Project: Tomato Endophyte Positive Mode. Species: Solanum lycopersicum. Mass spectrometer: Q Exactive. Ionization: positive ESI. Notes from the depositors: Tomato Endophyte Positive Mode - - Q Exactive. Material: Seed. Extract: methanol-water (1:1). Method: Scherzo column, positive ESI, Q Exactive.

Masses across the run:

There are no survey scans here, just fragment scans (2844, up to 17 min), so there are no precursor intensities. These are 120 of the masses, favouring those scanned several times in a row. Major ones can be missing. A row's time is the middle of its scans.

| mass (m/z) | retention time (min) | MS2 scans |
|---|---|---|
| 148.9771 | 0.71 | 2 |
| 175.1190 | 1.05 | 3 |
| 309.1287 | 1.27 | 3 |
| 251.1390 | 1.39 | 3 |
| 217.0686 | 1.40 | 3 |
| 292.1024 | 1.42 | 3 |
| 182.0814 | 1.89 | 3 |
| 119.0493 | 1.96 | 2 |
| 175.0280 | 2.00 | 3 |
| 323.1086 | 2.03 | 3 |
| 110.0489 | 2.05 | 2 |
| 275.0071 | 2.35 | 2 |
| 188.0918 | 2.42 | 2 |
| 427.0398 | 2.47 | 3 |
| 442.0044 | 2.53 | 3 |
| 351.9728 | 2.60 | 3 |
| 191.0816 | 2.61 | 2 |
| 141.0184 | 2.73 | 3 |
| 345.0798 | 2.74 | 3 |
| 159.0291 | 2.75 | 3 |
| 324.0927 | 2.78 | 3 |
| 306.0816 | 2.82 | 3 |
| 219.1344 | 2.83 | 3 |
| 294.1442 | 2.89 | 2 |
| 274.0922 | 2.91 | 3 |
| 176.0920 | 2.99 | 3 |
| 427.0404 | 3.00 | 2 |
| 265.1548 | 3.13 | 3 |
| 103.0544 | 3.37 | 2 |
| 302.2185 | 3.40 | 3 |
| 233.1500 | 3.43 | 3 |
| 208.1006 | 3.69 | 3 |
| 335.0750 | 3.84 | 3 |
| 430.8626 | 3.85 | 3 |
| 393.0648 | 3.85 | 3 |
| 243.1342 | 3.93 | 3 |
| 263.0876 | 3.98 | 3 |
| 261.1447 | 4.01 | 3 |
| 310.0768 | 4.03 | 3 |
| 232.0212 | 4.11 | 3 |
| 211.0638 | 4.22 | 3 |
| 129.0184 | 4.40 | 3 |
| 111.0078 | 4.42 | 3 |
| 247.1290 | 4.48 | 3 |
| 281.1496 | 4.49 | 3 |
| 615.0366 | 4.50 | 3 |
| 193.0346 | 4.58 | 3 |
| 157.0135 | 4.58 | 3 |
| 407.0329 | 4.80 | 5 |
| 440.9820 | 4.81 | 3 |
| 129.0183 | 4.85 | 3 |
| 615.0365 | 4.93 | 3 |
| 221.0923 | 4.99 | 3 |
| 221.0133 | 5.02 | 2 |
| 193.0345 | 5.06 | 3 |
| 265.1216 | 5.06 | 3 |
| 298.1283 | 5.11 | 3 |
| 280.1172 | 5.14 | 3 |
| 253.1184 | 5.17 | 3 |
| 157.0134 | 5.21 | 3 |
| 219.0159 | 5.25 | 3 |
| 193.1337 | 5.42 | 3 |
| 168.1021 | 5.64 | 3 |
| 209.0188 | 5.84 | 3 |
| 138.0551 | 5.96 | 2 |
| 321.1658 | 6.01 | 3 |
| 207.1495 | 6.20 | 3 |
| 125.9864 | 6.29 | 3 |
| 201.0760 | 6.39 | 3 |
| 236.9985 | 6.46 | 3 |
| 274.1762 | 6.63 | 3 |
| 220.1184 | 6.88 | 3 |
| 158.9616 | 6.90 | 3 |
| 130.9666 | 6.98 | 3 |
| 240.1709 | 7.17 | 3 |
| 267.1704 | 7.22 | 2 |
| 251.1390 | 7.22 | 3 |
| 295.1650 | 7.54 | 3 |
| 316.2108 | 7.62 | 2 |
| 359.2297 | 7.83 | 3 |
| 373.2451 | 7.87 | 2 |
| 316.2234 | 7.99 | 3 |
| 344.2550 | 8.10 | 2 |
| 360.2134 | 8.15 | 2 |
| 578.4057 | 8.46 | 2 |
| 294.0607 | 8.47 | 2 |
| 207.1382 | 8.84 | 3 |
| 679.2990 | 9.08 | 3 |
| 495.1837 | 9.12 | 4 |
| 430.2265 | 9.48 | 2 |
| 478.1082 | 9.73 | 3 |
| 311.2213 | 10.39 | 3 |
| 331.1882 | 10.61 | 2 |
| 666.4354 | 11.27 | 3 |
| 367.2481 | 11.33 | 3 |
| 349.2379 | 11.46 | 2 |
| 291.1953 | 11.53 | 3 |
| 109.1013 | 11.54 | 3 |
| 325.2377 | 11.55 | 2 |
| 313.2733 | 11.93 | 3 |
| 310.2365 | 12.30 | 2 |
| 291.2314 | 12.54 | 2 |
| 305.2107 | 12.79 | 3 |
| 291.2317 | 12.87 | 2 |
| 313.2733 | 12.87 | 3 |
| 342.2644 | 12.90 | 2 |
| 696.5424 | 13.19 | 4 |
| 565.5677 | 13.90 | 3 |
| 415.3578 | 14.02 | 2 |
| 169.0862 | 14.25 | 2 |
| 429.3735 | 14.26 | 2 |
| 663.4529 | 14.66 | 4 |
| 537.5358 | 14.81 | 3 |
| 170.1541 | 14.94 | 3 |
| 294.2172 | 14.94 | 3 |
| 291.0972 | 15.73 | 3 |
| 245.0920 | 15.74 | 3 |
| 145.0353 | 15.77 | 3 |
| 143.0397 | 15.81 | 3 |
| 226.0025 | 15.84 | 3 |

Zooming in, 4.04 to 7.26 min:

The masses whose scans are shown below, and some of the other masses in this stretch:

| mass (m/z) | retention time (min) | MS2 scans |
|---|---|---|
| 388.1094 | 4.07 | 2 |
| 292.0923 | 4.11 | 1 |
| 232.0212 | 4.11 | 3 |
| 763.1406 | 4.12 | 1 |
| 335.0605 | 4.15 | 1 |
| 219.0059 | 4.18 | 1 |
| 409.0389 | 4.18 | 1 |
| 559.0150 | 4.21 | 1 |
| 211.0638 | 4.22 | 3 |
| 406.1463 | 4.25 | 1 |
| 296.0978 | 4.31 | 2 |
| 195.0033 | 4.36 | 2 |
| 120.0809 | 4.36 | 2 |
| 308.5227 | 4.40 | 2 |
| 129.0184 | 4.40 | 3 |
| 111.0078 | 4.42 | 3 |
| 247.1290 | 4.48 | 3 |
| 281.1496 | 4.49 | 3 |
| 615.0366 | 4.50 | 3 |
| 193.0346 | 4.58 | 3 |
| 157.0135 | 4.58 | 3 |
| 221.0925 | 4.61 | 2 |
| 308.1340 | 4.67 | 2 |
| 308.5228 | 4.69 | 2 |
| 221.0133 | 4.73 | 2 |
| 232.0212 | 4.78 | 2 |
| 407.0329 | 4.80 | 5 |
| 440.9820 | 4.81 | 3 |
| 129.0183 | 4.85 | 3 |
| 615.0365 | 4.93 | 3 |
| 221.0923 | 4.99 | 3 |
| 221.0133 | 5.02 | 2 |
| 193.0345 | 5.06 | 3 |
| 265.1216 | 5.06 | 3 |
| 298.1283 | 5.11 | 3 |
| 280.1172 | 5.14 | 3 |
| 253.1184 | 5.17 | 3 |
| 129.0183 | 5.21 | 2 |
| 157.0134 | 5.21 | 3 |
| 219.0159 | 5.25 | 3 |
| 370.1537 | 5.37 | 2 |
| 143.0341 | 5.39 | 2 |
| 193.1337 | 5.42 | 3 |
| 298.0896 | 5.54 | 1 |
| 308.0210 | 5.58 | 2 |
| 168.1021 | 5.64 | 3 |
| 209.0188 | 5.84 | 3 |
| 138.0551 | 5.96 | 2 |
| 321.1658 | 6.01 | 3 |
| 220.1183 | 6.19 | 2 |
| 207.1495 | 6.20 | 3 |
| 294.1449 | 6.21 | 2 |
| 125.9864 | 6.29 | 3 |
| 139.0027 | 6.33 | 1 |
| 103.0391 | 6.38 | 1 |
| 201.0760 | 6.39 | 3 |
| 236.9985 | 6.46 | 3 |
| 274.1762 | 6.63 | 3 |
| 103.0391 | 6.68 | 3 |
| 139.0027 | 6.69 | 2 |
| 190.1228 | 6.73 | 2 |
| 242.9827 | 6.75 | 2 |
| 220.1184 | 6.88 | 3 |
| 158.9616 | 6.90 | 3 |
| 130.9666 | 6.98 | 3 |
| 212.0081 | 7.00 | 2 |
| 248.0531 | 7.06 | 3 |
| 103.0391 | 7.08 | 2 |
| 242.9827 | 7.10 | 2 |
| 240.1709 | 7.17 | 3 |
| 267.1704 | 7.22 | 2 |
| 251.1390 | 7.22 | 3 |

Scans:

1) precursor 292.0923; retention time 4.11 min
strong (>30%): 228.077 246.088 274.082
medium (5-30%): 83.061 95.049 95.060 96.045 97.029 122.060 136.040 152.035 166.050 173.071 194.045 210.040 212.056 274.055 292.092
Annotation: Ion formula probably C13H14N3O5+.
Annotated peaks:
  292.092 C13H14N3O5+ (precursor)
  274.082 C13H12N3O4+ loss of H2O
  246.088 C12H12N3O3+ loss of CH2O2
  228.077 C12H10N3O2+ loss of CH2O2 + H2O
  212.056 C9H10NO5+ loss of C4H4N2
  210.040 C9H8NO5+ loss of C4H6N2
  194.045 C9H8NO4+ loss of C4H6N2O
  173.071 C10H9N2O+ loss of C3H5NO4
  166.050 C8H8NO3+ loss of C5H6N2O2
  152.035 C7H6NO3+ loss of C6H8N2O2
  136.040 C7H6NO2+ loss of C6H8N2O3
  122.060 C7H8NO+ loss of C6H6N2O4
  97.029 C5H5O2+ loss of C8H9N3O3
  96.045 C5H6NO+ loss of C8H8N2O4
  95.060 C5H7N2+ loss of C8H7NO5
  95.049 C6H7O+ loss of C7H7N3O4
  83.061 C4H7N2+

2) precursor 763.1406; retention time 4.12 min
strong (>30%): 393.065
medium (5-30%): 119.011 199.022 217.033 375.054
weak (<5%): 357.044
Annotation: Ion formula probably C24H36NaO26+.
Annotated peaks:
  393.065 C12H18NaO13+
  375.054 C12H16NaO12+
  217.033 C6H10NaO7+
  199.022 C6H8NaO6+
  119.011 C5H4NaO2+

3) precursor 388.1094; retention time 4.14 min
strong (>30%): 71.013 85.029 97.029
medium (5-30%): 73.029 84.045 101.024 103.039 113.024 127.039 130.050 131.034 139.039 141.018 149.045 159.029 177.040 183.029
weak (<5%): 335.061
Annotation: Likely formula C12H18O13 ([M+NH4]+, ion C12H22NO13+).
Ranked candidates for C12H18O13 [M+NH4]+:
  O=CC(O)C(O)C(O)C(O)C(=O)OC(C=O)C(O)C(O)C(O)C(=O)O: 0.23
  Digalacturonate, O=C(O)C1OC(OC2C(C(=O)O)OC(O)C(O)C2O)C(O)C(O)C1O: 0.17
  not listed: 0.60
Annotated peaks:
  335.061 C12H15O11+ loss of 2 H2O + NH3
  183.029 C8H7O5+
  177.040 C6H9O6+
  159.029 C6H7O5+
  149.045 C5H9O5+
  141.018 C6H5O4+
  139.039 C7H7O3+
  131.034 C5H7O4+
  127.039 C6H7O3+
  113.024 C5H5O3+
  103.039 C4H7O3+
  101.024 C4H5O3+
  97.029 C5H5O2+
  85.029 C4H5O2+
  73.029 C3H5O2+
  71.013 C3H3O2+

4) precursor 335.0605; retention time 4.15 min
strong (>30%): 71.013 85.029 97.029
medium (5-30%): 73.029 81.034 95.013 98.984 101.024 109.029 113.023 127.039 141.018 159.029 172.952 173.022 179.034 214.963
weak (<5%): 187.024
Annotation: Elutes with scan 3, and together they fit one molecule, C12H18O13, as [M+NH4]+ there and [M+H-2H2O]+ here. That would make the ion C12H15O11+.
Annotated peaks:
  187.024 C7H7O6+ loss of C5H8O5
  179.034 C9H7O4+ loss of C3H8O7
  159.029 C6H7O5+ loss of C6H8O6
  141.018 C6H5O4+ loss of C6H10O7
  127.039 C6H7O3+
  113.023 C5H5O3+
  109.029 C6H5O2+
  101.024 C4H5O3+
  97.029 C5H5O2+
  95.013 C5H3O2+
  85.029 C4H5O2+
  81.034 C5H5O+
  73.029 C3H5O2+
  71.013 C3H3O2+

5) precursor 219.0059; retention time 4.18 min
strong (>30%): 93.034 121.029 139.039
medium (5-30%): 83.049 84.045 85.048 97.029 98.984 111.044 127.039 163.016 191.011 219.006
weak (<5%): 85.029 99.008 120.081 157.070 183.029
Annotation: Likely formula C7H7O6P ([M+H]+, ion C7H8O6P+).
Annotated peaks:
  219.006 C7H8O6P+ (precursor)
  191.011 C6H8O5P+ loss of CO
  163.016 C5H8O4P+ loss of C2O2
  139.039 C7H7O3+ loss of HPO3
  127.039 C6H7O3+ loss of CHO3P
  121.029 C7H5O2+ loss of H3PO4
  111.044 C6H7O2+ loss of CHO4P
  98.984 H4O4P+ loss of C7H4O2
  97.029 C5H5O2+ loss of C2H3O4P
  93.034 C6H5O+ loss of CH3O5P
  85.029 C4H5O2+ loss of C3H3O4P
  83.049 C5H7O+ loss of C2HO5P

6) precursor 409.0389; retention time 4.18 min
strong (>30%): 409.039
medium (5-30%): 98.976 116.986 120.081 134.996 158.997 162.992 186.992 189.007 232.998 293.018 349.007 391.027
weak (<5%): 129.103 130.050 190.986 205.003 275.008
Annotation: Small ions: 130.050 C5H8NO3+, 129.103 C6H13N2O+, 120.081 C8H10N+.

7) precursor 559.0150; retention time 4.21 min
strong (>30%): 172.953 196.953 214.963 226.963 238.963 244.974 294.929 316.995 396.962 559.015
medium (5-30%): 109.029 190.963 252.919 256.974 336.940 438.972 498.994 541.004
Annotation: Likely inorganic or metal-containing ion.

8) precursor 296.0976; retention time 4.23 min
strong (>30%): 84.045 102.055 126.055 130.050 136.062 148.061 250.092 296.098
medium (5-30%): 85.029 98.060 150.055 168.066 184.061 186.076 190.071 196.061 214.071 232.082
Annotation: Likely formula C10H17NO9 ([M+H]+, ion C10H18NO9+). Likely class: Carboxylic acids and derivatives.
Ranked candidates for C10H17NO9 [M+H]+:
  O=C(O)CCC(NCC(O)C(O)C(O)C(=O)O)C(=O)O (in silico): 0.17
  not listed: 0.83
Annotated peaks:
  296.098 C10H18NO9+ (precursor)
  250.092 C9H16NO7+ loss of CH2O2
  232.082 C9H14NO6+ loss of CH2O2 + H2O
  214.071 C9H12NO5+
  196.061 C9H10NO4+
  190.071 C7H12NO5+ loss of C3H6O4
  186.076 C8H12NO4+ loss of C2H6O5
  184.061 C8H10NO4+
  168.066 C8H10NO3+
  150.055 C8H8NO2+
  148.061 C5H10NO4+ loss of C5H8O5
  130.050 C5H8NO3+ loss of C5H10O6
  126.055 C6H8NO2+ loss of C4H10O7
  102.055 C4H8NO2+ loss of C6H10O7
  98.060 C5H8NO+ loss of C5H10O8
  85.029 C4H5O2+
  84.045 C4H6NO+

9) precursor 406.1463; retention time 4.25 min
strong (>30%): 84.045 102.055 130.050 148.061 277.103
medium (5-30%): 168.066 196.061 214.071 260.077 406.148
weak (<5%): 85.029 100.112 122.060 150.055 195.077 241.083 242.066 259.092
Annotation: Tentatively H-gamma-Glu-gamma-Glu-Glu-OH, NC(CCC(=O)NC(CCC(=O)NC(CCC(=O)O)C(=O)O)C(=O)O)C(=O)O (C15H23N3O10, [M+H]+). Likely class: Carboxylic acids and derivatives.
Ranked candidates for C15H23N3O10 [M+H]+:
  H-gamma-Glu-gamma-Glu-Glu-OH, NC(CCC(=O)NC(CCC(=O)NC(CCC(=O)O)C(=O)O)C(=O)O)C(=O)O: 0.55
  H-Glu-Glu-Glu-OH, NC(CCC(=O)O)C(=O)NC(CCC(=O)O)C(=O)NC(CCC(=O)O)C(=O)O: 0.06
  NC(CCC(=O)NC(CCC(=O)O)C(=O)NC(CCC(=O)O)C(=O)O)C(=O)O: 0.05
  NC(CCC(=O)O)C(=O)NC(CCC(=O)NC(CCC(=O)O)C(=O)O)C(=O)O: 0.03
  not listed: 0.31
Annotated peaks:
  406.148 C15H24N3O10+ (precursor)
  277.103 C10H17N2O7+ loss of C5H7NO3
  260.077 C10H14NO7+ loss of C5H10N2O3
  259.092 C10H15N2O6+ loss of C5H9NO4
  242.066 C10H12NO6+ loss of C5H12N2O4
  241.083 C10H13N2O5+ loss of C5H11NO5
  214.071 C9H12NO5+ loss of C6H12N2O5
  196.061 C9H10NO4+
  168.066 C8H10NO3+
  148.061 C5H10NO4+
  130.050 C5H8NO3+
  122.060 C7H8NO+
  102.055 C4H8NO2+
  84.045 C4H6NO+

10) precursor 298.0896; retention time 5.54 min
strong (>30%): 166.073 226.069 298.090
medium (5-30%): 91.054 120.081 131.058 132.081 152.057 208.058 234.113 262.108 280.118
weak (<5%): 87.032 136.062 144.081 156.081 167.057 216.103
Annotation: Likely formula C11H17NO7 ([M+Na]+, ion C11H17NNaO7+).

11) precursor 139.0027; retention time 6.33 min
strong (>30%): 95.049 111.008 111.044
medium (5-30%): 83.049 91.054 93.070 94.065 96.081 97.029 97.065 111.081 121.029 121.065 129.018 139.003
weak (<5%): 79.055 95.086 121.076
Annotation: Ion formula C6H3O4+; adduct and structure open. Some main peaks are unassigned, so the spectrum may be mixed.

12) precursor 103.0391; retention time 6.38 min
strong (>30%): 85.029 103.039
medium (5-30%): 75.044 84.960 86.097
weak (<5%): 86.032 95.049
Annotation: Neutral losses: H2O to 85.029, CO to 75.044. Small ions: 85.029 C4H5O2+, 75.044 C3H7O2+.

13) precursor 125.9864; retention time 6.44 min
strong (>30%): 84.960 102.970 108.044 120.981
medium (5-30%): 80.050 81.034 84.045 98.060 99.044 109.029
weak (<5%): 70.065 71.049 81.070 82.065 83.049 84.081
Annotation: Reads as calcium adduct ion (CaC3H4NO2+).

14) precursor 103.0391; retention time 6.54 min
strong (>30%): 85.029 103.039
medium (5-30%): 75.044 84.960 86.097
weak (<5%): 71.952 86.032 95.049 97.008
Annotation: Neutral losses: H2O to 85.029, CO to 75.044. Small ions: 85.029 C4H5O2+, 75.044 C3H7O2+.

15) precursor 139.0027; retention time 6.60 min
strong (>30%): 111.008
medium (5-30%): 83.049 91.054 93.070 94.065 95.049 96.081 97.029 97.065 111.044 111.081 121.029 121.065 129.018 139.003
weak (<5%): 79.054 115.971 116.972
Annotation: Ion formula C6H3O4+; adduct and structure open.

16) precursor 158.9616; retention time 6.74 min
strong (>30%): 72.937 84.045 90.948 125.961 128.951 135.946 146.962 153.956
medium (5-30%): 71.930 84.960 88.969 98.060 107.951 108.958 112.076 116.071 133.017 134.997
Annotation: Likely salt cluster ion.

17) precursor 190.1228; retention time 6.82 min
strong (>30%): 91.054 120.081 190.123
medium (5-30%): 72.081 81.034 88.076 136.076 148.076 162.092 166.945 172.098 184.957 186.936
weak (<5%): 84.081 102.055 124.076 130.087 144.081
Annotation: Likely formula C12H15NO ([M+H]+, ion C12H16NO+).
Annotated peaks:
  190.123 C12H16NO+ (precursor)
  162.092 C10H12NO+ loss of C2H4
  148.076 C9H10NO+ loss of C3H6
  144.081 C10H10N+ loss of C2H6O
  136.076 C8H10NO+ loss of C4H6
  124.076 C7H10NO+ loss of C5H6
  120.081 C8H10N+ loss of C4H6O
  91.054 C7H7+ loss of C5H9NO
  88.076 C4H10NO+ loss of C8H6
  84.081 C5H10N+ loss of C7H6O
  81.034 C5H5O+ loss of C7H11N
  72.081 C4H10N+ loss of C8H6O

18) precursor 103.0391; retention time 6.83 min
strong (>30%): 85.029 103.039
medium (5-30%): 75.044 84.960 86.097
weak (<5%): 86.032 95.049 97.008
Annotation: Neutral losses: H2O to 85.029, CO to 75.044. Small ions: 85.029 C4H5O2+, 75.044 C3H7O2+.

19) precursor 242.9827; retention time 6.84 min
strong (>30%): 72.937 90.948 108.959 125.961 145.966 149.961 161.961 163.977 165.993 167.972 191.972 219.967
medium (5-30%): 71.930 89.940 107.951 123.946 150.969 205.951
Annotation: Likely inorganic or metal-containing ion.

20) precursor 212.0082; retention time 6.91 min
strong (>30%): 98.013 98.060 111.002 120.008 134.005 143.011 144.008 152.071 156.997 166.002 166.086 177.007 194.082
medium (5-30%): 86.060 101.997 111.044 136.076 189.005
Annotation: Neutral losses: CH2O2 to 166.002.

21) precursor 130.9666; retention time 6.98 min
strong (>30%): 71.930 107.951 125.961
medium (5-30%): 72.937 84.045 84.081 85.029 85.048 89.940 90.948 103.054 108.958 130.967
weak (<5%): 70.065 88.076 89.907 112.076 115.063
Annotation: Likely inorganic or metal-containing ion.

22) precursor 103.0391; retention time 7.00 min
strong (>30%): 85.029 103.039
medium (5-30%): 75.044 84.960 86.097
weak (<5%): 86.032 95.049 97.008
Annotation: Neutral losses: H2O to 85.029, CO to 75.044. Small ions: 85.029 C4H5O2+, 75.044 C3H7O2+.

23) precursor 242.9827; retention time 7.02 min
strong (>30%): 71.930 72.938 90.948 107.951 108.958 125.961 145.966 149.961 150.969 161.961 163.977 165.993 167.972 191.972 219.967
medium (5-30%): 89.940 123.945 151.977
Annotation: Likely inorganic or metal-containing ion.

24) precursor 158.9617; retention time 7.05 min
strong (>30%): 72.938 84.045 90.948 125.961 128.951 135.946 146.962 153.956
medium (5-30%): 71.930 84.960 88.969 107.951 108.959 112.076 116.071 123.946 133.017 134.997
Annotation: Likely salt cluster ion.

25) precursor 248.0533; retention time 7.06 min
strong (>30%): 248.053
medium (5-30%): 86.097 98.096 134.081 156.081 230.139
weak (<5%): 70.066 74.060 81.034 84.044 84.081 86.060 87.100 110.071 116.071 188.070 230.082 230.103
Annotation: Ion formula probably C10H11NNaO5+. This ion alone may not settle the call.

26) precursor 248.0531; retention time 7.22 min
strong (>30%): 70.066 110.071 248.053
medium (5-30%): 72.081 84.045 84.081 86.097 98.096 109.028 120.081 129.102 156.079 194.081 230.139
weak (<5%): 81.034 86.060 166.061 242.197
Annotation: Ion formula probably C10H11NNaO5+. This ion alone may not settle the call.

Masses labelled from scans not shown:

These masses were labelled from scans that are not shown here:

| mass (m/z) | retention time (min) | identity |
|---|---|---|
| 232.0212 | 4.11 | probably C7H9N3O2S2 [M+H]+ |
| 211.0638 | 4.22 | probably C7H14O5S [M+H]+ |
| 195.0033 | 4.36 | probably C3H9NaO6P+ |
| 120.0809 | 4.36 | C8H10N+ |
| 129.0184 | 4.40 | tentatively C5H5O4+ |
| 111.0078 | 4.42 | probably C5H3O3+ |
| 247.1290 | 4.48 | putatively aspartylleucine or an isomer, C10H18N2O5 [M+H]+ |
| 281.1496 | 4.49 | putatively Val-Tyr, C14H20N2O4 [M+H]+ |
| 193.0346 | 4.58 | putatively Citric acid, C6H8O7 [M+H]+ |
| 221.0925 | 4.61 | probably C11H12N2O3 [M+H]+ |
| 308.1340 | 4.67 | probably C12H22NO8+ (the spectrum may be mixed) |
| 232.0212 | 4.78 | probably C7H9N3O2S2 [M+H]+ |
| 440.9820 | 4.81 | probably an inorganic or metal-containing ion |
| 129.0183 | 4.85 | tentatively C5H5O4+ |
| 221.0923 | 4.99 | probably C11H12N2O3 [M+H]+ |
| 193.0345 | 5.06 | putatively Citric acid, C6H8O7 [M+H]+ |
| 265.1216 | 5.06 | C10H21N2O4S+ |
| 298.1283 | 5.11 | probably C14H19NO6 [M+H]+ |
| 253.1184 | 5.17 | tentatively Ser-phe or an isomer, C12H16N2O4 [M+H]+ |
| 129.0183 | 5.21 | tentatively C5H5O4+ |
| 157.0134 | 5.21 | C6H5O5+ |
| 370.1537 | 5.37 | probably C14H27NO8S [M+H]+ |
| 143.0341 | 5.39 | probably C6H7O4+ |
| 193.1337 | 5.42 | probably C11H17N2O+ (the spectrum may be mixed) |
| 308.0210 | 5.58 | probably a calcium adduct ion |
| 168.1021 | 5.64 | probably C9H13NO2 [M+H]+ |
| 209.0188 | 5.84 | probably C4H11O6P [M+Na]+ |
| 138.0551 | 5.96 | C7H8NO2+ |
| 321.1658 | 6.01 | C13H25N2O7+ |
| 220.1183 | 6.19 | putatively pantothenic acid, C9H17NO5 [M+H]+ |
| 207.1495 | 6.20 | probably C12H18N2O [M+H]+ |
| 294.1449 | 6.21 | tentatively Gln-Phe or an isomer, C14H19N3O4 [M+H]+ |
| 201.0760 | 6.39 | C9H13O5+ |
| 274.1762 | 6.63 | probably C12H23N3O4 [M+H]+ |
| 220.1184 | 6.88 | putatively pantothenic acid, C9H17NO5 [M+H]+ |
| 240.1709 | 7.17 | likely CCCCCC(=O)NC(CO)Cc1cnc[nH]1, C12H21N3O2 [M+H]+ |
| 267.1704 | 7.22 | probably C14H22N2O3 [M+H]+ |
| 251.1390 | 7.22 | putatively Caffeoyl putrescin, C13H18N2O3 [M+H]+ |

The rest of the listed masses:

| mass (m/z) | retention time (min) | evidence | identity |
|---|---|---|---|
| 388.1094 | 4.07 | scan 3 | probably C12H18O13 [M+NH4]+ |
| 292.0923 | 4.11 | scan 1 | tentatively C13H14N3O5+ |
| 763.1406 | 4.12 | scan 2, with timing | probably [2M+Na]+ of the molecule that gives 388.1094 (C12H18O13) |
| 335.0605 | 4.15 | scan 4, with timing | probably [M+H-2H2O]+ of the molecule that gives 388.1094 (C12H18O13) |
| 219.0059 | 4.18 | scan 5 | probably C7H7O6P [M+H]+ |
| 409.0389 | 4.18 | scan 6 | unlabelled |
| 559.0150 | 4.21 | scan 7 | probably an inorganic or metal-containing ion |
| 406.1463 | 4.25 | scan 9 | tentatively H-gamma-Glu-gamma-Glu-Glu-OH, C15H23N3O10 [M+H]+ |
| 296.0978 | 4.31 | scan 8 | probably C10H17NO9 [M+H]+ |
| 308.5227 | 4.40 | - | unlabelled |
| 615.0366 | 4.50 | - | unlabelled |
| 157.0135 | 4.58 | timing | probably [M+H-2H2O]+ of the molecule that gives 193.0346 (putatively Citric acid) |
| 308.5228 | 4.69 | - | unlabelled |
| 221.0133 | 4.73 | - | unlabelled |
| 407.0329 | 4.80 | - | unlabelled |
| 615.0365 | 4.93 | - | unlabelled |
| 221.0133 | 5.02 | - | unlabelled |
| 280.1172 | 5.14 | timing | probably [M+H-H2O]+ of the molecule that gives 298.1283 (C14H19NO6) |
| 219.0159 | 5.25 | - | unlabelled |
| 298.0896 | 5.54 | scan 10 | probably C11H17NO7 [M+Na]+ |
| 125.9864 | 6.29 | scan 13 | probably a calcium adduct ion |
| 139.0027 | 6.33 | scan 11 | probably C6H3O4+ (the spectrum may be mixed) |
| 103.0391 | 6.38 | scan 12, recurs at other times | unlabelled (perhaps background, or a peak's tail) |
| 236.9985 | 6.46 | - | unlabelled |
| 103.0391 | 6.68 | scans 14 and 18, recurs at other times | unlabelled (perhaps background, or a peak's tail) |
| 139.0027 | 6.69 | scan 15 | probably C6H3O4+ |
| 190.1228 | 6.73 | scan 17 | probably C12H15NO [M+H]+ |
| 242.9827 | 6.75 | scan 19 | probably an inorganic or metal-containing ion |
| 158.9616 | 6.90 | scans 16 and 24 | probably a salt cluster ion |
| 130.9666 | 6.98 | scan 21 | probably an inorganic or metal-containing ion |
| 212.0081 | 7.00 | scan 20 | unlabelled |
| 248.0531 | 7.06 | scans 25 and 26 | tentatively C10H11NNaO5+ |
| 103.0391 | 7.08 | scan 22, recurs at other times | unlabelled (perhaps background, or a peak's tail) |
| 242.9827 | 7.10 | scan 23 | probably an inorganic or metal-containing ion |

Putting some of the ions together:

- At 4.07 min, 3 masses probably come from one molecule, C12H18O13: 388.1094 [M+NH4]+, 335.0605 [M+H-2H2O]+ and 763.1406 [2M+Na]+.
- At 4.58 min, 2 masses probably come from one molecule, putatively Citric acid (C6H8O7): 193.0346 [M+H]+ and 157.0135 [M+H-2H2O]+.
- At 5.11 min, 2 masses probably come from one molecule, C14H19NO6: 298.1283 [M+H]+ and 280.1172 [M+H-H2O]+.